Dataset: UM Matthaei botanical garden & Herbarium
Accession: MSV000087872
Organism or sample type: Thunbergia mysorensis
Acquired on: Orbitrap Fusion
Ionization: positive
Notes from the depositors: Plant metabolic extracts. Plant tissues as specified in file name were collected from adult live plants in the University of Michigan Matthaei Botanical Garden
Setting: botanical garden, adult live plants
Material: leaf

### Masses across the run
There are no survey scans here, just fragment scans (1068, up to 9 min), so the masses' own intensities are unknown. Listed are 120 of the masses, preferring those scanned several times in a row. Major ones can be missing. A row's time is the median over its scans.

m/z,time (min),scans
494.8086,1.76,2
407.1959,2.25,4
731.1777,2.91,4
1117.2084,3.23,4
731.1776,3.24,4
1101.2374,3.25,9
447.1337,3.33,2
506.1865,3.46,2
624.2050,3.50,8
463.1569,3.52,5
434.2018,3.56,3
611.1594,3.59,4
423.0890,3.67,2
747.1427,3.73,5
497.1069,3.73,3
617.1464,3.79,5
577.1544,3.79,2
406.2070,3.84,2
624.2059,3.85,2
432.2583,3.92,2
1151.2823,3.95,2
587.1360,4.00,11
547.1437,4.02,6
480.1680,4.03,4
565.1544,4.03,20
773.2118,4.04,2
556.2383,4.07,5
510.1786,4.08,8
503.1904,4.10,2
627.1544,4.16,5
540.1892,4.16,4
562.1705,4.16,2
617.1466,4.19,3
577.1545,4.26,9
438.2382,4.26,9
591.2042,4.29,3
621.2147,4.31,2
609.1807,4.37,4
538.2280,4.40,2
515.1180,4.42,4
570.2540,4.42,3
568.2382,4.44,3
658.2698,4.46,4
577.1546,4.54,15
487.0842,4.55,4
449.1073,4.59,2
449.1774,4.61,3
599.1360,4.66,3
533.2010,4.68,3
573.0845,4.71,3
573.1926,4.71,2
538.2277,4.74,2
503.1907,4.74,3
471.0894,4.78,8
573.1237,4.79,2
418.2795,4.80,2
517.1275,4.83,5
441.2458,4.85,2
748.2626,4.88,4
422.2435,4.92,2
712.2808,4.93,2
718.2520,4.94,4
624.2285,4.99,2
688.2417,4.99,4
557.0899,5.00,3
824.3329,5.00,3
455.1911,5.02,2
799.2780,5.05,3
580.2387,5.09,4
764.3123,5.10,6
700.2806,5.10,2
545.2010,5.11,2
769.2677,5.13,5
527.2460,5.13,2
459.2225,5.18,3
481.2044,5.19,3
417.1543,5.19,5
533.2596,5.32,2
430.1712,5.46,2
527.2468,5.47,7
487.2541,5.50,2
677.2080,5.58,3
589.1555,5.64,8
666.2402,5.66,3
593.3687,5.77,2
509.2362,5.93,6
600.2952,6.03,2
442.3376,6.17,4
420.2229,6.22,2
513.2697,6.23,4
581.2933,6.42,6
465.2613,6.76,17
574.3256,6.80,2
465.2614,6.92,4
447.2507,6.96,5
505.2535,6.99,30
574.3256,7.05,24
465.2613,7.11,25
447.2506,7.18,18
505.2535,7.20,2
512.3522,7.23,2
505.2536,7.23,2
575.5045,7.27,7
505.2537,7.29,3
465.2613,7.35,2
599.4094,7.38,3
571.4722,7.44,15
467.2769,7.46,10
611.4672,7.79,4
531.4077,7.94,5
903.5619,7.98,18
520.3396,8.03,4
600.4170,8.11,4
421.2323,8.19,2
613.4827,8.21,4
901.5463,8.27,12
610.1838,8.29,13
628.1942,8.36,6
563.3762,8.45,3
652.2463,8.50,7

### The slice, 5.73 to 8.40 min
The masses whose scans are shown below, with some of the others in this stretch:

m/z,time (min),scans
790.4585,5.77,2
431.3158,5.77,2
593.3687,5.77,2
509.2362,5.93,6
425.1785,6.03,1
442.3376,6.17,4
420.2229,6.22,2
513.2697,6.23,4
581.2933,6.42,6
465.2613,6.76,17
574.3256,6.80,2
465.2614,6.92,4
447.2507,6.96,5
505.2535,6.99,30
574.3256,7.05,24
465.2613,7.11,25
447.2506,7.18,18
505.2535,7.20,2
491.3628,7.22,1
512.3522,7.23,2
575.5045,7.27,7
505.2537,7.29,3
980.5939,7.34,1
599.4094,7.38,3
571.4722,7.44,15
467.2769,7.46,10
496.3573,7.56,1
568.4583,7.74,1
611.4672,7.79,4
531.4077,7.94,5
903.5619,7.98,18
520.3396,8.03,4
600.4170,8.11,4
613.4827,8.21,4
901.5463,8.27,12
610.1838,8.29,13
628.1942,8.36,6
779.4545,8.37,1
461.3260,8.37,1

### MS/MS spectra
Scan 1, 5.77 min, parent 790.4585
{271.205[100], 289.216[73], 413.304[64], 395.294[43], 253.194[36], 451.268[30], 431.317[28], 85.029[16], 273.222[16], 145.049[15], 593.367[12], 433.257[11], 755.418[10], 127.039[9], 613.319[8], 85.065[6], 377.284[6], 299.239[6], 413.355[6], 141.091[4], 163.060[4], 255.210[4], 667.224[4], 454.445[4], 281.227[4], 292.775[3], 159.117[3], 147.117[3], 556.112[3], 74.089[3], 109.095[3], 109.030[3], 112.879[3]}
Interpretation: Ion C39H68NO15+, likely [M+NH4]+ of C39H64O15; structure open. Confidence 1.00. Likely class: Steroids and steroid derivatives.
Peak formulas, by exact mass: 85.029 C4H5O2+ | 85.065 C5H9O+ | 127.039 C6H7O3+ | 141.091 C8H13O2+ | 145.049 C6H9O4+ | 163.060 C6H11O5+ | 253.194 C19H25+ | 255.210 C19H27+ | 271.205 C19H27O+ | 273.222 C19H29O+ | 289.216 C19H29O2+ | 377.284 C27H37O+ | 395.294 C27H39O2+ | 413.304 C27H41O3+ | 431.317 C27H43O4+ | 433.257 C25H37O6+ | 451.268 C25H39O7+ | 593.367 C33H53O9+

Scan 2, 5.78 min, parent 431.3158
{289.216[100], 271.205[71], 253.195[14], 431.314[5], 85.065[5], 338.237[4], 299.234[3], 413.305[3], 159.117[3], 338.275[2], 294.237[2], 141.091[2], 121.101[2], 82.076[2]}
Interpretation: Composition C27H43O4+; not identified further. Confidence 1.00.
Peak formulas, by exact mass: 85.065 C5H9O+ | 253.195 C19H25+ | 271.205 C19H27O+ | 289.216 C19H29O2+ | 431.314 precursor

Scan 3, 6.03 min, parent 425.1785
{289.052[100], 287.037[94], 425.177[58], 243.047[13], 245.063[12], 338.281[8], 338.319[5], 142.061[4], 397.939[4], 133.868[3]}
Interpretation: Ion C19H30NaO9+, likely [M+Na]+ of C19H30O9; structure open. Confidence 0.97.
Candidates for C19H30O9 [M+Na]+, with the chance of each: C=CC(C)(CCC=C(C)C)OC1OC(COC(=O)CC(=O)O)C(O)C(O)C1O 0.49 | CC(C)=CCCC(C)=CCOC1OC(COC(=O)CC(=O)O)C(O)C(O)C1O 0.18 | none of these 0.33
Peak formulas, by exact mass: 243.047 C8H12NaO7+ | 245.063 C8H14NaO7+ | 287.037 C9H12NaO9+ | 289.052 C9H14NaO9+ | 425.177 precursor

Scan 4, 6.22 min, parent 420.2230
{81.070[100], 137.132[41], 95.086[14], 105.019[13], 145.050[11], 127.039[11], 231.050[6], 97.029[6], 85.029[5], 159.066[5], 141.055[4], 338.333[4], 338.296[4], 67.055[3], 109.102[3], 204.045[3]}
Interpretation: Ion C19H34NO9+, likely [M+NH4]+ of C19H30O9; structure open. Confidence 0.98.
Candidates for C19H30O9 [M+NH4]+, with the chance of each: C=CC(C)(CCC=C(C)C)OC1OC(COC(=O)CC(=O)O)C(O)C(O)C1O 0.44 | CC(C)=CCCC(C)=CCOC1OC(COC(=O)CC(=O)O)C(O)C(O)C1O 0.33 | none of these 0.23
Peak formulas, by exact mass: 81.070 C6H9+ | 85.029 C4H5O2+ | 95.086 C7H11+ | 97.029 C5H5O2+ | 105.019 C3H5O4+ | 127.039 C6H7O3+ | 137.132 C10H17+ | 141.055 C7H9O3+ | 145.050 C6H9O4+ | 159.066 C7H11O4+ | 231.050 C9H11O7+

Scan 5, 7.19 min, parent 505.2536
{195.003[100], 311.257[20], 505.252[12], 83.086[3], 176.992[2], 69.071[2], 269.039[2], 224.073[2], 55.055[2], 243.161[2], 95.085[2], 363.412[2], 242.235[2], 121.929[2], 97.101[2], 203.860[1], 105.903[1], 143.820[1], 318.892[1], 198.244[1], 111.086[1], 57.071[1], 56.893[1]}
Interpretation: Ion C22H43NaO9P+, likely [M+Na]+ of C22H43O9P; structure open. Confidence 0.97.
Peak formulas, by exact mass: 195.003 C3H9NaO6P+ | 505.252 precursor

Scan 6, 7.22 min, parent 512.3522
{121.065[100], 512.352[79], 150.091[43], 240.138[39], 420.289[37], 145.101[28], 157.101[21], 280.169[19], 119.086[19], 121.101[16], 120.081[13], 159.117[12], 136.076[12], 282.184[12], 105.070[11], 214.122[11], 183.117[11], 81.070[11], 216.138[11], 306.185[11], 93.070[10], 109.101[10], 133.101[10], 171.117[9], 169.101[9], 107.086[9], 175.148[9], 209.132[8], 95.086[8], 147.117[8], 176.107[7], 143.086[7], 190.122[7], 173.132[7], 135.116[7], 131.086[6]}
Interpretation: Formula only (level 4): ion C35H46NO2+; adduct uncertain.
Peak formulas, by exact mass: 81.070 C6H9+ | 93.070 C7H9+ | 95.086 C7H11+ | 105.070 C8H9+ | 107.086 C8H11+ | 109.101 C8H13+ | 119.086 C9H11+ | 120.081 C8H10N+ | 121.065 C8H9O+ | 121.101 C9H13+ | 131.086 C10H11+ | 133.101 C10H13+ | 135.116 C10H15+ | 136.076 C8H10NO+ | 143.086 C11H11+ | 145.101 C11H13+ | 147.117 C11H15+ | 150.091 C9H12NO+ | 157.101 C12H13+ | 159.117 C12H15+ | 169.101 C13H13+ | 171.117 C13H15+ | 173.132 C13H17+ | 175.148 C13H19+ | 176.107 C11H14NO+ | 183.117 C14H15+ | 190.122 C12H16NO+ | 209.132 C16H17+ | 214.122 C14H16NO+ | 216.138 C14H18NO+ | 240.138 C16H18NO+ | 280.169 C19H22NO+ | 282.184 C19H24NO+ | 306.185 C21H24NO+ | 420.289 C28H38NO2+ loss of C7H8 | 512.352 precursor

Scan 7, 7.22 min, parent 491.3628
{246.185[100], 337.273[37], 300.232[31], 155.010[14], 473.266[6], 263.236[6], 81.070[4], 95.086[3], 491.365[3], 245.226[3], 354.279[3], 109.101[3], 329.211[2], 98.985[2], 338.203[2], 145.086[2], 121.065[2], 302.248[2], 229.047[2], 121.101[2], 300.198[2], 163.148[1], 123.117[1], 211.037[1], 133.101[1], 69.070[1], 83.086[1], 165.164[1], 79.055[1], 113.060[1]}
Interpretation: Best ion formula, uncertain: C32H47N2O2+. Confidence 0.55.
Peak formulas, by exact mass: 81.070 C6H9+ | 246.185 C16H24NO+ | 300.232 C20H30NO+ | 491.365 precursor

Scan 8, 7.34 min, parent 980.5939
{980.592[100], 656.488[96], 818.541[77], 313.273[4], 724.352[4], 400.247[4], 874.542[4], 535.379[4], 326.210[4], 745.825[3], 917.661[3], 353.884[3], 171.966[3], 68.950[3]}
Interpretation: Precursor loses C6H10O5 to 818.541, C12H20O10 to 656.488.

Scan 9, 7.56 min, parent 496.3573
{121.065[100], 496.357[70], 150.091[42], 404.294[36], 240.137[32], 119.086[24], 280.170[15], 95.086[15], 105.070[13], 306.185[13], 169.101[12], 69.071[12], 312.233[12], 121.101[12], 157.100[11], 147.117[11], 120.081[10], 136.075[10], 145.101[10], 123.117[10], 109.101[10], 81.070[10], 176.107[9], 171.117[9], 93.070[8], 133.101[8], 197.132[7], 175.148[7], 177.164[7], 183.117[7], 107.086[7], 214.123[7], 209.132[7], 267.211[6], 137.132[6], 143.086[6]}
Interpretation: Tentative formulas, best first: C35H46NO+ 0.68. Top candidate: [M+H]+ of C35H45NO. Under C35H46NO+: assigned product ions: 404.294 C28H38NO+, 312.233 C21H30NO+, 306.185 C21H24NO+, 280.170 C19H22NO+, 267.211 C20H27+, 214.123 C14H16NO+, 209.132 C16H17+, 197.132 C15H17+, 183.117 C14H15+, 177.164 C13H21+, 176.107 C11H14NO+, 175.148 C13H19+, 171.117 C13H15+, 169.101 C13H13+, 150.091 C9H12NO+, 147.117 C11H15+, 145.101 C11H13+, 143.086 C11H11+, 137.132 C10H17+, 136.075 C8H10NO+, 133.101 C10H13+, 123.117 C9H15+, 121.101 C9H13+, 121.065 C8H9O+, 120.081 C8H10N+, 119.086 C9H11+, 109.101 C8H13+, 107.086 C8H11+, 105.070 C8H9+, 95.086 C7H11+, 93.070 C7H9+, 81.070 C6H9+, 69.071 C5H9+.

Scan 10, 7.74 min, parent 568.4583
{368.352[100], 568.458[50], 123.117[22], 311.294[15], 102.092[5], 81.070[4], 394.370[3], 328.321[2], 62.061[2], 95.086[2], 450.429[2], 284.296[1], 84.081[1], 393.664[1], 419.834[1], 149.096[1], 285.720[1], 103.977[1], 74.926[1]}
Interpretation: Ion C33H62NO6+, likely [M+H]+ of C33H61NO6; structure open. Confidence 0.96.
Candidates for C33H61NO6 [M+H]+, with the chance of each: CCCCCCCCCCCCCCCCCC(=O)OCCN1C(C)(C)CC(OC(=O)CCC(=O)O)CC1(C)C (in silico) 0.22 | none of these 0.78
Peak formulas, by exact mass: 81.070 C6H9+ | 102.092 C5H12NO+ | 123.117 C9H15+ | 311.294 C20H39O2+ | 368.352 C23H46NO2+ | 568.458 precursor

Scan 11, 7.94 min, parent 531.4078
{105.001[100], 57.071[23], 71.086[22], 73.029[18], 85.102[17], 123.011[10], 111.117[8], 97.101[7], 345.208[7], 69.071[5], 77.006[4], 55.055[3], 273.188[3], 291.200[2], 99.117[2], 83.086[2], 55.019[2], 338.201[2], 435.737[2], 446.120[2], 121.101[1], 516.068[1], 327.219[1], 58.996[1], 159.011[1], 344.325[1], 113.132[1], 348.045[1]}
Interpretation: Level 3: C30H58O5S | [M+H]+ | CCCCCCCCCCCCOC(=O)CCSCCC(=O)OCCCCCCC(O)CCCCC or isomer The spectrum does not place double bonds or branches.
Peak formulas, by exact mass: 71.086 C5H11+ | 73.029 C3H5O2+ | 77.006 C2H5OS+ | 83.086 C6H11+ | 85.102 C6H13+ | 97.101 C7H13+ | 99.117 C7H15+ | 105.001 C3H5O2S+ | 111.117 C8H15+ | 113.132 C8H17+ | 121.101 C9H13+ | 123.011 C3H7O3S+ | 159.011 C6H7O3S+ | 273.188 C15H29O2S+ | 291.200 C15H31O3S+

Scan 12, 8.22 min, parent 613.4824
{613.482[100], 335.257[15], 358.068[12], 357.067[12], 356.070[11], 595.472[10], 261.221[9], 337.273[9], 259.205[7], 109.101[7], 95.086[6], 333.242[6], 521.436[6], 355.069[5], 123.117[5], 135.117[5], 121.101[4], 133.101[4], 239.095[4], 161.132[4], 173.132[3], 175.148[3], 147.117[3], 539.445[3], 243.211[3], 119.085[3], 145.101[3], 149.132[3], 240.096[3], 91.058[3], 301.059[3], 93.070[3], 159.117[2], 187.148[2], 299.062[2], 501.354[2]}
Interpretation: Ion C39H65O5+, likely [M+H]+ of C39H64O5; structure open. Confidence 0.94.
Peak formulas, by exact mass: 93.070 C7H9+ | 95.086 C7H11+ | 109.101 C8H13+ | 119.085 C9H11+ | 121.101 C9H13+ | 123.117 C9H15+ | 133.101 C10H13+ | 135.117 C10H15+ | 145.101 C11H13+ | 147.117 C11H15+ | 149.132 C11H17+ | 159.117 C12H15+ | 161.132 C12H17+ | 173.132 C13H17+ | 175.148 C13H19+ | 187.148 C14H19+ | 243.211 C18H27+ | 259.205 C18H27O+ | 261.221 C18H29O+ | 333.242 C21H33O3+ | 335.257 C21H35O3+ | 337.273 C21H37O3+ | 521.436 C36H57O2+ loss of C3H8O3 | 539.445 C36H59O3+ loss of C3H6O2 | 595.472 C39H63O4+ loss of H2O | 613.482 precursor

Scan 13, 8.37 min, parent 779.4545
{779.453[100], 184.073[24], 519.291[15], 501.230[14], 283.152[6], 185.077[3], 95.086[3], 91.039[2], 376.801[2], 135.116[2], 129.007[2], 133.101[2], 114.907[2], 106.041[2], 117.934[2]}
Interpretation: Low-mass fragments fit 133.101 C10H13+, 95.086 C7H11+, 91.039 C3H7O3+.

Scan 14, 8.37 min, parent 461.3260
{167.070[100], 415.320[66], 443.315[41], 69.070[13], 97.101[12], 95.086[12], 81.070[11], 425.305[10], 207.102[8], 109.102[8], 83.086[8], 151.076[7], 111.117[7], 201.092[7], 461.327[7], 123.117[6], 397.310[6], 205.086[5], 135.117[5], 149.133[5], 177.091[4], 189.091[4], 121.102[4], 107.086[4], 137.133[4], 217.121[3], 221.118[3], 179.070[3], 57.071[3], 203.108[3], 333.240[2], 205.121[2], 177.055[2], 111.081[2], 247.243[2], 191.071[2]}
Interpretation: Composition C28H45O5+; not identified further. Confidence 0.99.
Peak formulas, by exact mass: 69.070 C5H9+ | 81.070 C6H9+ | 83.086 C6H11+ | 95.086 C7H11+ | 97.101 C7H13+ | 109.102 C8H13+ | 111.117 C8H15+ | 123.117 C9H15+ | 135.117 C10H15+ | 149.133 C11H17+ | 151.076 C9H11O2+ | 167.070 C9H11O3+ | 177.091 C11H13O2+ | 201.092 C13H13O2+ | 205.086 C12H13O3+ | 207.102 C12H15O3+ | 397.310 C27H41O2+ loss of CH2O2 + H2O | 415.320 C27H43O3+ loss of CH2O2 | 425.305 C28H41O3+ loss of 2 H2O | 443.315 C28H43O4+ loss of H2O | 461.327 precursor

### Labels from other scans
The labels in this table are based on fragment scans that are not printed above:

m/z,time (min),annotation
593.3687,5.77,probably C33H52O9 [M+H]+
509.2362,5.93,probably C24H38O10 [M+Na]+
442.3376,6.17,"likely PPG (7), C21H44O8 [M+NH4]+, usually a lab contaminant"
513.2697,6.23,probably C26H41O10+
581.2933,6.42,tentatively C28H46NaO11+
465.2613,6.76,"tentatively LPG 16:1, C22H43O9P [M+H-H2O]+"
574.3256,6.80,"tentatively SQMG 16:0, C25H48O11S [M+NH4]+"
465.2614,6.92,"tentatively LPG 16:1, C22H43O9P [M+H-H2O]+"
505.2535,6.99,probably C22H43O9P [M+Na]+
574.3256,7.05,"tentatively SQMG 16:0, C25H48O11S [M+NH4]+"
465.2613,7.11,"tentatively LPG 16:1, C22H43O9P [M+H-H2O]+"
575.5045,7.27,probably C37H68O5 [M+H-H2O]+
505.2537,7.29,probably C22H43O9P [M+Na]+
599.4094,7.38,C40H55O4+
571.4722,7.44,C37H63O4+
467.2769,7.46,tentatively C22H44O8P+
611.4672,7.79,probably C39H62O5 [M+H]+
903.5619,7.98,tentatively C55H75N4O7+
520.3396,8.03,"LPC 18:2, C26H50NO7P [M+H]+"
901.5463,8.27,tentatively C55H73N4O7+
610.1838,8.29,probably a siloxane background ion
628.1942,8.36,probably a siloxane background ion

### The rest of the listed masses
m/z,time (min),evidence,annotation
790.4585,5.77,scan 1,probably C39H64O15 [M+NH4]+
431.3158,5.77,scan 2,C27H43O4+
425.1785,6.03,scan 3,probably C19H30O9 [M+Na]+
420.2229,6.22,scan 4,probably C19H30O9 [M+NH4]+
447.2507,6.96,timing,probably [M+H-2H2O]+ of the molecule that gives 465.2614 (tentatively LPG 16:1)
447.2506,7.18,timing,probably [M+H-2H2O]+ of the molecule that gives 465.2613 (tentatively LPG 16:1)
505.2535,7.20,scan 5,probably C22H43O9P [M+Na]+
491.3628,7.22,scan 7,tentatively C32H47N2O2+
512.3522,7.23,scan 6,C35H46NO2+
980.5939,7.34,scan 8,unknown
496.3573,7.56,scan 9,unknown
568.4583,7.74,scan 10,probably C33H61NO6 [M+H]+
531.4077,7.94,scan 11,"tentatively CCCCCCCCCCCCOC(=O)CCSCCC(=O)OCCCCCCC(O)CCCCC or an isomer, C30H58O5S [M+H]+, usually a lab contaminant"
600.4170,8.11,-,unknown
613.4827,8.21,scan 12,probably C39H64O5 [M+H]+
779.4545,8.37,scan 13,unknown
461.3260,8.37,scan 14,C28H45O5+

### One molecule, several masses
- At 6.92 min, 2 masses probably come from one molecule, tentatively LPG 16:1 (C22H43O9P): 465.2614 [M+H-H2O]+ and 447.2507 [M+H-2H2O]+.
- At 7.11 min, 2 masses probably come from one molecule, tentatively LPG 16:1 (C22H43O9P): 465.2613 [M+H-H2O]+ and 447.2506 [M+H-2H2O]+.